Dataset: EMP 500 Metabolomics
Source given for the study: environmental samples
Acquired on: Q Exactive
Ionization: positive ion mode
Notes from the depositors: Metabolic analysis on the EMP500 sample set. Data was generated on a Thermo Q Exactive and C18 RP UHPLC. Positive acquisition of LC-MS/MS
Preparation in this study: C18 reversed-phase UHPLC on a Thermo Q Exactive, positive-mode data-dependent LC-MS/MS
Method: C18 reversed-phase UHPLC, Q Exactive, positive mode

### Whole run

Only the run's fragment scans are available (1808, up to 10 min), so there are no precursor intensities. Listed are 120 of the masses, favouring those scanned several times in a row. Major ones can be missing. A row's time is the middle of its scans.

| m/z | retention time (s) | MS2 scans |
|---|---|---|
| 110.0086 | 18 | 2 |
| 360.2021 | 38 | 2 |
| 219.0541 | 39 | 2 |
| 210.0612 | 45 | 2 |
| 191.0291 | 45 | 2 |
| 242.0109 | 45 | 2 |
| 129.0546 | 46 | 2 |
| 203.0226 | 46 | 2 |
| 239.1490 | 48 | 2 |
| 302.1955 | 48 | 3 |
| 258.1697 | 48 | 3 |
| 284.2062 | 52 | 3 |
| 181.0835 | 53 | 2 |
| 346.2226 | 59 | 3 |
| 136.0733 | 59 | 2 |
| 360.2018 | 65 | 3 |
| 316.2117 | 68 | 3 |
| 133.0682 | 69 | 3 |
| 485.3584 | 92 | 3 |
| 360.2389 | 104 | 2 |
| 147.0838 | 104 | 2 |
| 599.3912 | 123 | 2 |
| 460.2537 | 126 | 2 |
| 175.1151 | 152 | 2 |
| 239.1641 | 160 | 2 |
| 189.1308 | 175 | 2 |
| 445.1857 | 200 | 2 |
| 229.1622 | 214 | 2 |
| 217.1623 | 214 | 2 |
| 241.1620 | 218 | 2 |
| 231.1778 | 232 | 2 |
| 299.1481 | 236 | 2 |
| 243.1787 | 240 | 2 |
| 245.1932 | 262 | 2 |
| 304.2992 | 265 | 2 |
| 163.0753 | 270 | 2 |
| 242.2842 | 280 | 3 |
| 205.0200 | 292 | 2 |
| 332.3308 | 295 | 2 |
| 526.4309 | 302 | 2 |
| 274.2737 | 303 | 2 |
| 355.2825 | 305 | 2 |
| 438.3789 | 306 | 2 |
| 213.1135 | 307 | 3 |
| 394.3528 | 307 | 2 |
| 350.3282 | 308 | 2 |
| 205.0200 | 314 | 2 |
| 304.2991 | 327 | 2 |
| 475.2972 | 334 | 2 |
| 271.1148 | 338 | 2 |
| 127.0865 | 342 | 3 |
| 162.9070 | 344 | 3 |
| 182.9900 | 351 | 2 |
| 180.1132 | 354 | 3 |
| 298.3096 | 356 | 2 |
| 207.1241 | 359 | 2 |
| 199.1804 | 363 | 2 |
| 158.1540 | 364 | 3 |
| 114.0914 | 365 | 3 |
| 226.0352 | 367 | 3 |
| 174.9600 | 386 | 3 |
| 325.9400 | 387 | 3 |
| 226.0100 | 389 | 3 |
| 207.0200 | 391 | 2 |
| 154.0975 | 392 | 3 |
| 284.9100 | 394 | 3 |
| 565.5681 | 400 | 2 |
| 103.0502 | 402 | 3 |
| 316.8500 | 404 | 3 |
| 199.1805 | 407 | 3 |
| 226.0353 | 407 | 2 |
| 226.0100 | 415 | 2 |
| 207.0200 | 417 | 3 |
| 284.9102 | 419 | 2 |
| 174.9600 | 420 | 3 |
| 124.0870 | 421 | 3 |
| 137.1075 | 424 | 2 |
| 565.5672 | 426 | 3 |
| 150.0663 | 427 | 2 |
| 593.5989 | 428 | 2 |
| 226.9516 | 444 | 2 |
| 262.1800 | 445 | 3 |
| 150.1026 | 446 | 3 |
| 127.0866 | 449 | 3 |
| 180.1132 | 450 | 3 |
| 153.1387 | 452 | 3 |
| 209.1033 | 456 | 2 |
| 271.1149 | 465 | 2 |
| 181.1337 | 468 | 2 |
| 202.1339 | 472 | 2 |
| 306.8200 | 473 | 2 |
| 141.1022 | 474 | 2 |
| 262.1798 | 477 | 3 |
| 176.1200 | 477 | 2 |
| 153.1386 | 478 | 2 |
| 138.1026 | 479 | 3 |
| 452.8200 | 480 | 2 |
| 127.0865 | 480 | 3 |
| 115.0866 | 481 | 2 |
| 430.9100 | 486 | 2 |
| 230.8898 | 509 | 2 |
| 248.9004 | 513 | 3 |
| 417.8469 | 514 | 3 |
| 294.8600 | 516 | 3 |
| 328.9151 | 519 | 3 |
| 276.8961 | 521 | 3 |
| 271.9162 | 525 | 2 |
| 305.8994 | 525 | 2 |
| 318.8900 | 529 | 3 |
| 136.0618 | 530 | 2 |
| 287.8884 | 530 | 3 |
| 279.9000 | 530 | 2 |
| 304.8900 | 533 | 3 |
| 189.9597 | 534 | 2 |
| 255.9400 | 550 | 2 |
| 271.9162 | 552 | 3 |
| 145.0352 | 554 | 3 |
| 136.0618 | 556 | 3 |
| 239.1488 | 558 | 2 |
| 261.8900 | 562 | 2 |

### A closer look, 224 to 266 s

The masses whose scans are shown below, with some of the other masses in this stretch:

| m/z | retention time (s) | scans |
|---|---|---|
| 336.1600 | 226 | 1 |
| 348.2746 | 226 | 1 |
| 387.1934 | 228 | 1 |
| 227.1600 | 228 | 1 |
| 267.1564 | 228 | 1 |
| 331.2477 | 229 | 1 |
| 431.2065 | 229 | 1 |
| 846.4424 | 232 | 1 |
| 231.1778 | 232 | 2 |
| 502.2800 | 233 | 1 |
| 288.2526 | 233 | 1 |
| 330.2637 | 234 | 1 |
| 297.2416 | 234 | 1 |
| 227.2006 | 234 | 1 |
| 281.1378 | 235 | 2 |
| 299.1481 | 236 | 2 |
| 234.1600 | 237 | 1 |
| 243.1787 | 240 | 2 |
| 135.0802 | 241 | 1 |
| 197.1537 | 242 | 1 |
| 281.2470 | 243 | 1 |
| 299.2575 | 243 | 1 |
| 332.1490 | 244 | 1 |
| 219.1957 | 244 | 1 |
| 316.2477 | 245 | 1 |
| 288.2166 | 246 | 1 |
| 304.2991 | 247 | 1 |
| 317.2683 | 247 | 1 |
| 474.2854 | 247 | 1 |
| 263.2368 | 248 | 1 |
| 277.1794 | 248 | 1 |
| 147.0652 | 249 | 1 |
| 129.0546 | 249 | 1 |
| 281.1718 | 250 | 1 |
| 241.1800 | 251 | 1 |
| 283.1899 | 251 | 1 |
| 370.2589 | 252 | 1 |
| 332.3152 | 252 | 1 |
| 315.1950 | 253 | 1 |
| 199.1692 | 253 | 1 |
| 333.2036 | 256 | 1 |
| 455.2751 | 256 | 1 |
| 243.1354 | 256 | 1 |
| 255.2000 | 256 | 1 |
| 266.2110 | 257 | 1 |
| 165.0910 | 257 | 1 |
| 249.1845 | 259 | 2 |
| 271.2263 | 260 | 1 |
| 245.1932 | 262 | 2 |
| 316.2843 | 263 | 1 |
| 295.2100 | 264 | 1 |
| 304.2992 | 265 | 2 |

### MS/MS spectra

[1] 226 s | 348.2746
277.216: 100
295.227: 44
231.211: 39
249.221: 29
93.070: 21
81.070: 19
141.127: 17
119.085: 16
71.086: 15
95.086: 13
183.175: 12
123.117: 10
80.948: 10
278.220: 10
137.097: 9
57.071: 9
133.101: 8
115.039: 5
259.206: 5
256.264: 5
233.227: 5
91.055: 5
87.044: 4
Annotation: Tentatively the lipid FA 18:1;O3 (C18H34O5, [M+NH4]+). (p = 0.50).
Assigned peaks:
m/z 295.227 C18H31O3+ loss of 2 H2O + NH3
m/z 277.216 C18H29O2+
m/z 259.206 C18H27O+
m/z 256.264 C16H34NO+ loss of C2H4O4
m/z 249.221 C17H29O+
m/z 233.227 C17H29+
m/z 231.211 C17H27+
m/z 183.175 C12H23O+ loss of C6H15NO4
m/z 141.127 C9H17O+
m/z 137.097 C9H13O+
m/z 133.101 C10H13+
m/z 123.117 C9H15+
m/z 119.085 C9H11+
m/z 115.039 C5H7O3+
m/z 95.086 C7H11+
m/z 93.070 C7H9+
m/z 91.055 C7H7+
m/z 87.044 C4H7O2+
m/z 81.070 C6H9+
m/z 71.086 C5H11+
m/z 57.071 C4H9+

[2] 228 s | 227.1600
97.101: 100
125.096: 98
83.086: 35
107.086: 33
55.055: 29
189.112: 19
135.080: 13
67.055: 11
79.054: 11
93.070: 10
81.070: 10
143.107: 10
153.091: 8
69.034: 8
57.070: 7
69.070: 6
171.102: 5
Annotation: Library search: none. No formula scored well. Low-mass fragments fit 57.070 C4H9+, 55.055 C4H7+.

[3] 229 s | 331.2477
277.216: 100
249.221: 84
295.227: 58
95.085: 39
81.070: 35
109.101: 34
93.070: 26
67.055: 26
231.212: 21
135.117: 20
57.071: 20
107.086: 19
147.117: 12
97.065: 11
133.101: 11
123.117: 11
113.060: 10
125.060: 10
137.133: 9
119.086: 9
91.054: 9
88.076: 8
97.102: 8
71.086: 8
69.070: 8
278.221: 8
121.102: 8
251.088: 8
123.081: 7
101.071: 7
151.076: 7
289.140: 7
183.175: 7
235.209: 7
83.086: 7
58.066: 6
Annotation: Appears at about the same time as scan 1, and together they fit one molecule, C18H34O5, as [M+NH4]+ there and [M+H]+ here. So this ion is probably C18H35O5+.
Assigned peaks:
m/z 295.227 C18H31O3+ loss of 2 H2O
m/z 277.216 C18H29O2+ loss of 3 H2O
m/z 249.221 C17H29O+
m/z 183.175 C12H23O+ loss of C6H12O4
m/z 151.076 C9H11O2+
m/z 147.117 C11H15+
m/z 137.133 C10H17+ loss of C8H18O5
m/z 135.117 C10H15+
m/z 133.101 C10H13+
m/z 125.060 C7H9O2+
m/z 123.117 C9H15+
m/z 123.081 C8H11O+
m/z 121.102 C9H13+
m/z 119.086 C9H11+
m/z 113.060 C6H9O2+
m/z 109.101 C8H13+
m/z 107.086 C8H11+
m/z 97.102 C7H13+
m/z 97.065 C6H9O+
m/z 95.085 C7H11+
m/z 93.070 C7H9+
m/z 91.054 C7H7+
m/z 83.086 C6H11+
m/z 81.070 C6H9+
m/z 71.086 C5H11+
m/z 69.070 C5H9+
m/z 67.055 C5H7+
m/z 57.071 C4H9+

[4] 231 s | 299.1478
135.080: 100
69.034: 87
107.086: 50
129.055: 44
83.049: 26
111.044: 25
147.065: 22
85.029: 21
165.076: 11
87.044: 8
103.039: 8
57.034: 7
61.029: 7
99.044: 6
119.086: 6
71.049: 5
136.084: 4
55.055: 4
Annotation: C15H23O6+; most likely C15H22O6 as [M+H]+. No structure assigned. (p = 0.98).
Structure candidates for C15H22O6 [M+H]+, most likely first:
Cc1ccc(C2OCC(O)C(C(O)C(O)CO)O2)cc1C 0.14
Cc1ccc(C2OC(CO)C(O)C(C(O)CO)O2)cc1C 0.11
Cc1ccc(C2OCC(O)C(C(O)C(O)CO)O2)c(C)c1 0.05
not listed 0.70
Assigned peaks:
m/z 165.076 C6H13O5+ loss of C9H10O
m/z 147.065 C6H11O4+ loss of C9H12O2
m/z 135.080 C9H11O+ loss of C6H12O5
m/z 129.055 C6H9O3+ loss of C9H14O3
m/z 119.086 C9H11+ loss of C6H12O6
m/z 111.044 C6H7O2+ loss of C9H16O4
m/z 107.086 C8H11+ loss of C7H12O6
m/z 103.039 C4H7O3+ loss of C11H16O3
m/z 99.044 C5H7O2+
m/z 87.044 C4H7O2+
m/z 85.029 C4H5O2+
m/z 83.049 C5H7O+
m/z 71.049 C4H7O+
m/z 69.034 C4H5O+
m/z 61.029 C2H5O2+
m/z 57.034 C3H5O+
m/z 55.055 C4H7+

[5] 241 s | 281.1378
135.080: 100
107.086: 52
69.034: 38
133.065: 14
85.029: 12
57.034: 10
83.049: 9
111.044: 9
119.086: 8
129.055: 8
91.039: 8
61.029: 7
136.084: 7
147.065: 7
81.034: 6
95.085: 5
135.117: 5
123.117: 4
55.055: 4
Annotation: Appears at about the same time as scan 4, and together they fit one molecule, C15H22O6, as [M+H]+ there and [M+H-H2O]+ here. That would make the ion C15H21O5+.
Structure candidates for C15H22O6 [M+H-H2O]+, most likely first:
Cc1ccc(C2OC(CO)C(O)C(C(O)CO)O2)cc1C 0.27
Cc1ccc(C2OCC(O)C(C(O)C(O)CO)O2)cc1C 0.09
Cc1ccc(C2OCC(O)C(C(O)C(O)CO)O2)c(C)c1 0.07
not listed 0.57
Assigned peaks:
m/z 147.065 C6H11O4+ loss of C9H10O
m/z 135.117 C10H15+ loss of C5H6O5
m/z 135.080 C9H11O+ loss of C6H10O4
m/z 133.065 C9H9O+ loss of C6H12O4
m/z 129.055 C6H9O3+ loss of C9H12O2
m/z 123.117 C9H15+ loss of C6H6O5
m/z 119.086 C9H11+ loss of C6H10O5
m/z 111.044 C6H7O2+ loss of C9H14O3
m/z 107.086 C8H11+ loss of C7H10O5
m/z 95.085 C7H11+ loss of C8H10O5
m/z 91.039 C3H7O3+ loss of C12H14O2
m/z 85.029 C4H5O2+ loss of C11H16O3
m/z 83.049 C5H7O+ loss of C10H14O4
m/z 81.034 C5H5O+
m/z 69.034 C4H5O+
m/z 61.029 C2H5O2+
m/z 57.034 C3H5O+
m/z 55.055 C4H7+

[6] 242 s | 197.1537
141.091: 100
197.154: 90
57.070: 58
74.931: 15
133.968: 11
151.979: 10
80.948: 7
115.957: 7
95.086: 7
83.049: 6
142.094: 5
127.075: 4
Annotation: C12H21O2+; most likely C12H20O2 as [M+H]+. No structure assigned. (p = 0.90).
Assigned peaks:
m/z 197.154 C12H21O2+ precursor
m/z 141.091 C8H13O2+ loss of C4H8
m/z 127.075 C7H11O2+ loss of C5H10
m/z 95.086 C7H11+ loss of C5H10O2
m/z 83.049 C5H7O+ loss of C7H14O
m/z 57.070 C4H9+ loss of C8H12O2

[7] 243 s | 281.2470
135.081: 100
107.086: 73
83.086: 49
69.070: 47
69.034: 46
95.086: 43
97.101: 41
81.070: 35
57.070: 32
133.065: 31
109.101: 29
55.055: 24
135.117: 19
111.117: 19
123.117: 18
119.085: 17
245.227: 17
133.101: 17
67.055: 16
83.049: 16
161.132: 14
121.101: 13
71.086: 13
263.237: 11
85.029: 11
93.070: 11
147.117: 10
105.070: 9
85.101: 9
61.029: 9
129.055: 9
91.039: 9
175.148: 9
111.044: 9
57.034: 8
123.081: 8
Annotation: Ion formula C18H33O2+; adduct and structure open. (p = 1.00).
Assigned peaks:
m/z 263.237 C18H31O+ loss of H2O
m/z 245.227 C18H29+ loss of 2 H2O
m/z 147.117 C11H15+
m/z 135.117 C10H15+ loss of C8H18O2
m/z 135.081 C9H11O+
m/z 133.101 C10H13+
m/z 123.117 C9H15+ loss of C9H18O2
m/z 123.081 C8H11O+ loss of C10H22O
m/z 121.101 C9H13+ loss of C9H20O2
m/z 119.085 C9H11+
m/z 111.117 C8H15+ loss of C10H18O2
m/z 111.044 C6H7O2+ loss of C12H26
m/z 109.101 C8H13+ loss of C10H20O2
m/z 107.086 C8H11+ loss of C10H22O2
m/z 105.070 C8H9+
m/z 97.101 C7H13+ loss of C11H20O2
m/z 95.086 C7H11+ loss of C11H22O2
m/z 93.070 C7H9+ loss of C11H24O2
m/z 85.101 C6H13+ loss of C12H20O2
m/z 85.029 C4H5O2+ loss of C14H28
m/z 83.086 C6H11+ loss of C12H22O2
m/z 83.049 C5H7O+ loss of C13H26O
m/z 81.070 C6H9+
m/z 71.086 C5H11+
m/z 69.070 C5H9+
m/z 69.034 C4H5O+
m/z 67.055 C5H7+
m/z 61.029 C2H5O2+
m/z 57.070 C4H9+
m/z 57.034 C3H5O+
m/z 55.055 C4H7+

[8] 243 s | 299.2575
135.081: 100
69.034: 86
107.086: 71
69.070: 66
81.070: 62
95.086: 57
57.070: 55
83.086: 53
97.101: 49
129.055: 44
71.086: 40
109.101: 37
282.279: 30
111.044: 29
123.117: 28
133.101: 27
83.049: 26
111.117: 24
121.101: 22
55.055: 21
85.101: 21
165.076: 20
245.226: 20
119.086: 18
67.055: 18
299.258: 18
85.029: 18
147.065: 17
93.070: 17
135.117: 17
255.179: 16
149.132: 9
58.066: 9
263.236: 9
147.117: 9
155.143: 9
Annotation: Ion formula C18H35O3+; adduct and structure open. (p = 1.00).
Structure candidates for C18H34O3 [M+H]+, most likely first:
FA 18:1+1O, CCCCCCCCC1OC1CCCCCCCC(=O)O 0.18
10-Oxooctadecanoic acid, CCCCCCCCC(=O)CCCCCCCCC(=O)O 0.11
not listed 0.71
Assigned peaks:
m/z 299.258 C18H35O3+ precursor
m/z 263.236 C18H31O+ loss of 2 H2O
m/z 245.226 C18H29+ loss of 3 H2O
m/z 155.143 C10H19O+ loss of C8H16O2
m/z 149.132 C11H17+
m/z 147.117 C11H15+
m/z 135.117 C10H15+
m/z 135.081 C9H11O+
m/z 133.101 C10H13+
m/z 129.055 C6H9O3+ loss of C12H26
m/z 123.117 C9H15+ loss of C9H20O3
m/z 121.101 C9H13+
m/z 119.086 C9H11+
m/z 111.117 C8H15+ loss of C10H20O3
m/z 111.044 C6H7O2+
m/z 109.101 C8H13+ loss of C10H22O3
m/z 107.086 C8H11+
m/z 97.101 C7H13+
m/z 95.086 C7H11+
m/z 93.070 C7H9+
m/z 85.101 C6H13+
m/z 85.029 C4H5O2+
m/z 83.086 C6H11+
m/z 83.049 C5H7O+
m/z 81.070 C6H9+
m/z 71.086 C5H11+
m/z 69.070 C5H9+
m/z 69.034 C4H5O+
m/z 67.055 C5H7+
m/z 57.070 C4H9+
m/z 55.055 C4H7+

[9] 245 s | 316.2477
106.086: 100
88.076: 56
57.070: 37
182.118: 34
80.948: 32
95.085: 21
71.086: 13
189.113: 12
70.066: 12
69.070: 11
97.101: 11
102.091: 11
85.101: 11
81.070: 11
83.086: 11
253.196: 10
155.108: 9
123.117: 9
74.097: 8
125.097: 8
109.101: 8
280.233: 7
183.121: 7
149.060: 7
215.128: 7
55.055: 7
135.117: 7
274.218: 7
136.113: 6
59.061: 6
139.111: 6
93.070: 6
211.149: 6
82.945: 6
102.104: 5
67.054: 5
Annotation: Ion formula C17H34NO4+; adduct and structure open. (p = 0.97).
Assigned peaks:
m/z 215.128 C11H19O4+ loss of C6H15N
m/z 189.113 C9H17O4+ loss of C8H17N
m/z 155.108 C9H15O2+ loss of C8H19NO2
m/z 149.060 C9H9O2+
m/z 139.111 C9H15O+ loss of C8H19NO3
m/z 135.117 C10H15+
m/z 125.097 C8H13O+ loss of C9H21NO3
m/z 123.117 C9H15+ loss of C8H19NO4
m/z 109.101 C8H13+
m/z 97.101 C7H13+
m/z 95.085 C7H11+
m/z 93.070 C7H9+
m/z 85.101 C6H13+
m/z 83.086 C6H11+
m/z 81.070 C6H9+
m/z 71.086 C5H11+
m/z 69.070 C5H9+
m/z 67.054 C5H7+
m/z 57.070 C4H9+
m/z 55.055 C4H7+

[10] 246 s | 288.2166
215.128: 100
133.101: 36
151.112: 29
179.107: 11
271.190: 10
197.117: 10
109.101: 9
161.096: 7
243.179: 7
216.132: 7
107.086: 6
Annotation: C15H30NO4+; most likely C15H26O4 as [M+NH4]+. No structure assigned. (p = 0.99).
Assigned peaks:
m/z 271.190 C15H27O4+ loss of NH3
m/z 215.128 C11H19O4+ loss of C4H11N
m/z 151.112 C10H15O+
m/z 133.101 C10H13+
m/z 109.101 C8H13+ loss of C7H17NO4
m/z 107.086 C8H11+

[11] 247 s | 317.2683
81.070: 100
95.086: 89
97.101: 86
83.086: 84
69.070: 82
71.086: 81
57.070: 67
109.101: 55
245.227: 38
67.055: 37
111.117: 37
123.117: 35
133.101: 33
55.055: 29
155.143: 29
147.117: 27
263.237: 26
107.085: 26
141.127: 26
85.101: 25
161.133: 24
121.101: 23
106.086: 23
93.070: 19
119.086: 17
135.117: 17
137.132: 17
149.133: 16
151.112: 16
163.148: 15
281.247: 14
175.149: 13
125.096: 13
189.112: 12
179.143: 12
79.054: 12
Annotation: [M+H]+ of C18H36O4; probably 9,10-Dihydroxystearic acid, CCCCCCCCC(O)C(O)CCCCCCCC(=O)O or a near isomer. (p = 0.83).
Assigned peaks:
m/z 281.247 C18H33O2+ loss of 2 H2O
m/z 263.237 C18H31O+ loss of 3 H2O
m/z 245.227 C18H29+
m/z 189.112 C9H17O4+ loss of C9H20
m/z 163.148 C12H19+
m/z 161.133 C12H17+
m/z 155.143 C10H19O+ loss of C8H18O3
m/z 151.112 C10H15O+
m/z 149.133 C11H17+
m/z 147.117 C11H15+
m/z 141.127 C9H17O+ loss of C9H20O3
m/z 137.132 C10H17+
m/z 135.117 C10H15+
m/z 133.101 C10H13+
m/z 125.096 C8H13O+
m/z 123.117 C9H15+
m/z 121.101 C9H13+
m/z 119.086 C9H11+
m/z 111.117 C8H15+
m/z 109.101 C8H13+
m/z 107.085 C8H11+
m/z 97.101 C7H13+
m/z 95.086 C7H11+
m/z 93.070 C7H9+
m/z 85.101 C6H13+
m/z 83.086 C6H11+
m/z 81.070 C6H9+
m/z 79.054 C6H7+
m/z 71.086 C5H11+
m/z 69.070 C5H9+
m/z 67.055 C5H7+
m/z 57.070 C4H9+
m/z 55.055 C4H7+

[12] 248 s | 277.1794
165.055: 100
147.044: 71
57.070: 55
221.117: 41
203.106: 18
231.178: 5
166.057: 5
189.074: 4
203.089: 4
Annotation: Ion formula C17H25O3+; adduct and structure open. (p = 1.00).
Assigned peaks:
m/z 221.117 C13H17O3+ loss of C4H8
m/z 203.106 C13H15O2+ loss of C4H10O
m/z 165.055 C9H9O3+ loss of C8H16
m/z 147.044 C9H7O2+ loss of C8H18O
m/z 57.070 C4H9+

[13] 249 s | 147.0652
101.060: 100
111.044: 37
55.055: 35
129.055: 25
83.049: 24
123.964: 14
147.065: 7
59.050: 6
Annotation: Putatively adipic acid (C6H10O4, [M+H]+): O=C(O)CCCCC(=O)O.
Assigned peaks:
m/z 147.065 C6H11O4+ precursor
m/z 129.055 C6H9O3+ loss of H2O
m/z 111.044 C6H7O2+ loss of 2 H2O
m/z 101.060 C5H9O2+ loss of CH2O2
m/z 83.049 C5H7O+ loss of CH2O2 + H2O
m/z 59.050 C3H7O+ loss of C3H4O3
m/z 55.055 C4H7+ loss of C2H4O4

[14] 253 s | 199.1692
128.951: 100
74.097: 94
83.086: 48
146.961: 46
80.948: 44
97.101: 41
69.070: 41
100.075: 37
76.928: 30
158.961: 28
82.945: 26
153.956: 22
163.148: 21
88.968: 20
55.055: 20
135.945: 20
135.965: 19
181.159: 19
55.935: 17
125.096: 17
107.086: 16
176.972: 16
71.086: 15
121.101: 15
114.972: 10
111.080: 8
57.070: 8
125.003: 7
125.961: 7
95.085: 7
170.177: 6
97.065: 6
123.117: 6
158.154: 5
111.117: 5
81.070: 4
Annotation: Ion formula C12H23O2+; adduct and structure open. A better scan would help confirm this. Much of the strong signal is not assigned to this ion.

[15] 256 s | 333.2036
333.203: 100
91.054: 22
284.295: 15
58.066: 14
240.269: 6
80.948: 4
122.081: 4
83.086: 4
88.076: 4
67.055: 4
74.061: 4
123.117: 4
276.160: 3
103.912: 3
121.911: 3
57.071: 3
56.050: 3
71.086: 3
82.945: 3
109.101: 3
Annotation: Ion formula C18H30NaO4+; adduct and structure open. A better scan would help confirm this.

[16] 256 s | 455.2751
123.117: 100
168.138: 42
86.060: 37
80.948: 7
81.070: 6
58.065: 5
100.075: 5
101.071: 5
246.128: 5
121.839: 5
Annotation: Tentatively the lipid LPG O-15:1 (C21H43O8P, [M+H]+). A better scan would help confirm this. (p = 0.61).
Assigned peaks:
m/z 123.117 C9H15+
m/z 81.070 C6H9+

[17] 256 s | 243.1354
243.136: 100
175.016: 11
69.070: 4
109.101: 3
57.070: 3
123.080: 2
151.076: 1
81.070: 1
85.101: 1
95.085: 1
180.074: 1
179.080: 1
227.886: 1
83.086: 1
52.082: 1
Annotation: Ion formula C14H20NaO2+; adduct and structure open. This ion alone may not settle the call. (p = 0.98).
Assigned peaks:
m/z 243.136 C14H20NaO2+ precursor
m/z 151.076 C9H11O2+ loss of C5H9Na
m/z 123.080 C8H11O+ loss of C6H9NaO
m/z 109.101 C8H13+ loss of C6H7NaO2
m/z 95.085 C7H11+ loss of C7H9NaO2
m/z 85.101 C6H13+ loss of C8H7NaO2
m/z 83.086 C6H11+ loss of C8H9NaO2
m/z 81.070 C6H9+ loss of C8H11NaO2
m/z 69.070 C5H9+ loss of C9H11NaO2
m/z 57.070 C4H9+ loss of C10H11NaO2

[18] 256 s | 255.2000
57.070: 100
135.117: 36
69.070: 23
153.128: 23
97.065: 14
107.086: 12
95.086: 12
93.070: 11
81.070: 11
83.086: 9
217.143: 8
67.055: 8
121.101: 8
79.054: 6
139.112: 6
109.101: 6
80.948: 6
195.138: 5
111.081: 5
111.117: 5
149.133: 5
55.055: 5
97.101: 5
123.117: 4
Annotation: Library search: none. No formula scored well. Low-mass fragments fit 55.055 C4H7+.

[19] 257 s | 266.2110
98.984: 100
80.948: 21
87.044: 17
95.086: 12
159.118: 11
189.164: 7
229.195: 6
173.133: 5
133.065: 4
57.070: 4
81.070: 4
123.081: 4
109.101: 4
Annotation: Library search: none. No formula scored well. Low-mass fragments fit 95.086 C7H11+, 87.044 C4H7O2+.

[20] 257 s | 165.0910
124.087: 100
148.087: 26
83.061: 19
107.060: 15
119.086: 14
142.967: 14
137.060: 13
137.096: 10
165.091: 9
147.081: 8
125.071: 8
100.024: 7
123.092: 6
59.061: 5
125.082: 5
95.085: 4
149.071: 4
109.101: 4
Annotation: Ion formula C10H13O2+; adduct and structure open.

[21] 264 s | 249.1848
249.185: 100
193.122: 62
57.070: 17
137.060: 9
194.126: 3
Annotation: Likely 3',5'-Bis(tert-butyl)-4'-hydroxyacetophenone, CC(=O)c1cc(C(C)(C)C)c(O)c(C(C)(C)C)c1 (C16H24O2, [M+H]+). (p = 0.76).
Structure candidates for C16H24O2 [M+H]+, most likely first:
3',5'-Bis(tert-butyl)-4'-hydroxyacetophenone, CC(=O)c1cc(C(C)(C)C)c(O)c(C(C)(C)C)c1 0.76
1-(3,5-ditert-butyl-2-hydroxyphenyl)ethanone, CC(=O)c1cc(C(C)(C)C)cc(C(C)(C)C)c1O 0.03
7-tert-butyl-2,2,8-trimethyl-3,4-dihydrochromen-6-ol, Cc1c2c(cc(O)c1C(C)(C)C)CCC(C)(C)O2 0.03
not listed 0.18
Assigned peaks:
m/z 249.185 C16H25O2+ precursor
m/z 193.122 C12H17O2+ (*c1cc(C(C)=O)cc(C(C)(C)C)c1O)
m/z 137.060 C8H9O2+ loss of C8H16
m/z 57.070 C4H9+ (*C(C)(C)C)

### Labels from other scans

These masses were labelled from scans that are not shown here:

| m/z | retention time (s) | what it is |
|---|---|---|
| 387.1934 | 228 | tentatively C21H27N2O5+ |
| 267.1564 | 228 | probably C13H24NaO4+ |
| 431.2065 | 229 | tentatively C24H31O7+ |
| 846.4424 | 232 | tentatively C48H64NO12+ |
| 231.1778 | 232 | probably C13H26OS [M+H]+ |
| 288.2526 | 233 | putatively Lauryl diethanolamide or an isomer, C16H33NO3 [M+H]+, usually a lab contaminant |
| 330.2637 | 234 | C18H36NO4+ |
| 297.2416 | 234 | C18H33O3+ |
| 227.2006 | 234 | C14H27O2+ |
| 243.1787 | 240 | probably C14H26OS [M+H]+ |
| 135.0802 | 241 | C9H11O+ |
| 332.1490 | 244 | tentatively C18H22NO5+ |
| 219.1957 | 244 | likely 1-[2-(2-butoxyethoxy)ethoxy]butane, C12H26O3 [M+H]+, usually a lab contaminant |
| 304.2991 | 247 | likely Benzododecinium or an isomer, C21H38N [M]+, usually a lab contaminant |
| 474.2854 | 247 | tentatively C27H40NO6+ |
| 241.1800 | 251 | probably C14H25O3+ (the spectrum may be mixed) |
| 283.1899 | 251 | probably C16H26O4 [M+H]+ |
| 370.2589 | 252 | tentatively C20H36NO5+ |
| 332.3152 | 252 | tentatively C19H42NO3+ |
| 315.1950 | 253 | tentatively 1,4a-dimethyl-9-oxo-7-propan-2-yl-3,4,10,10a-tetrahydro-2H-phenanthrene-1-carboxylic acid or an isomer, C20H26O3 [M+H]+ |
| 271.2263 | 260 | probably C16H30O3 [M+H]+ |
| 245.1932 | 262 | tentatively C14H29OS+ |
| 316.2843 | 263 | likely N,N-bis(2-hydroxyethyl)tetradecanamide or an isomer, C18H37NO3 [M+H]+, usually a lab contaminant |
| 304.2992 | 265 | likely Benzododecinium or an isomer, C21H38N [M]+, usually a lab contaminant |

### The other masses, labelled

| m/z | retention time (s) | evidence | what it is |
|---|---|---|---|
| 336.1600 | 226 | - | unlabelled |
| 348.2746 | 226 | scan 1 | tentatively FA 18:1;O3, C18H34O5 [M+NH4]+ |
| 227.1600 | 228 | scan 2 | unlabelled |
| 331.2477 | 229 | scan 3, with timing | probably [M+H]+ of the molecule that gives 348.2746 (tentatively FA 18:1;O3) |
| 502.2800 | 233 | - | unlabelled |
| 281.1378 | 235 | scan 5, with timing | probably [M+H-H2O]+ of the molecule that gives 299.1481 (C15H22O6) |
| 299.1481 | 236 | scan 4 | probably C15H22O6 [M+H]+ |
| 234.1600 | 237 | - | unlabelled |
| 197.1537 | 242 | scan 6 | probably C12H20O2 [M+H]+ |
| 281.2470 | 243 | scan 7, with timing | probably [M+H-2H2O]+ of the molecule that gives 317.2683 (likely 9,10-Dihydroxystearic acid or an isomer) |
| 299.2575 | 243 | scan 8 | C18H35O3+ |
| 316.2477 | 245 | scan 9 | C17H34NO4+ |
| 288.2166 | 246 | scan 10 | probably C15H26O4 [M+NH4]+ |
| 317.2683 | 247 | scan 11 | likely 9,10-Dihydroxystearic acid or an isomer, C18H36O4 [M+H]+ |
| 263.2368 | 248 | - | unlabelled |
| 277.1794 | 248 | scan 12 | C17H25O3+ |
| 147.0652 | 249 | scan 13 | putatively adipic acid, C6H10O4 [M+H]+ |
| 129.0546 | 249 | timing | probably [M+H-H2O]+ of the molecule that gives 147.0652 (putatively adipic acid) |
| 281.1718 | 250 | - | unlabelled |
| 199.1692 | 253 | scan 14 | probably C12H23O2+ (the spectrum may be mixed) |
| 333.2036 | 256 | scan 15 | probably C18H30NaO4+ |
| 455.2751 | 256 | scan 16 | tentatively LPG O-15:1, C21H43O8P [M+H]+ |
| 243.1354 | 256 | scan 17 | probably C14H20NaO2+ |
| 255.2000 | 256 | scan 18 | unlabelled |
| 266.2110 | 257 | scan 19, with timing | probably [M+NH4]+ of the molecule that gives 249.1845 (likely 3',5'-Bis(tert-butyl)-4'-hydroxyacetophenone), usually a lab contaminant |
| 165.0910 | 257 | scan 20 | probably C10H13O2+ |
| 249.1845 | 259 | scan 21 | likely 3',5'-Bis(tert-butyl)-4'-hydroxyacetophenone, C16H24O2 [M+H]+, usually a lab contaminant |
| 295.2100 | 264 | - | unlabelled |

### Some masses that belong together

- At 226 s, 2 masses probably come from one molecule, tentatively FA 18:1;O3 (C18H34O5): 348.2746 [M+NH4]+ and 331.2477 [M+H]+.
- At 236 s, 2 masses probably come from one molecule, C15H22O6: 299.1481 [M+H]+ and 281.1378 [M+H-H2O]+.
- At 247 s, 2 masses probably come from one molecule, likely 9,10-Dihydroxystearic acid or an isomer (C18H36O4): 317.2683 [M+H]+ and 281.2470 [M+H-2H2O]+.
- At 249 s, 2 masses probably come from one molecule, putatively adipic acid (C6H10O4): 147.0652 [M+H]+ and 129.0546 [M+H-H2O]+.
- At 259 s, 2 masses probably come from one molecule, likely 3',5'-Bis(tert-butyl)-4'-hydroxyacetophenone (C16H24O2), usually a lab contaminant: 249.1845 [M+H]+ and 266.2110 [M+NH4]+.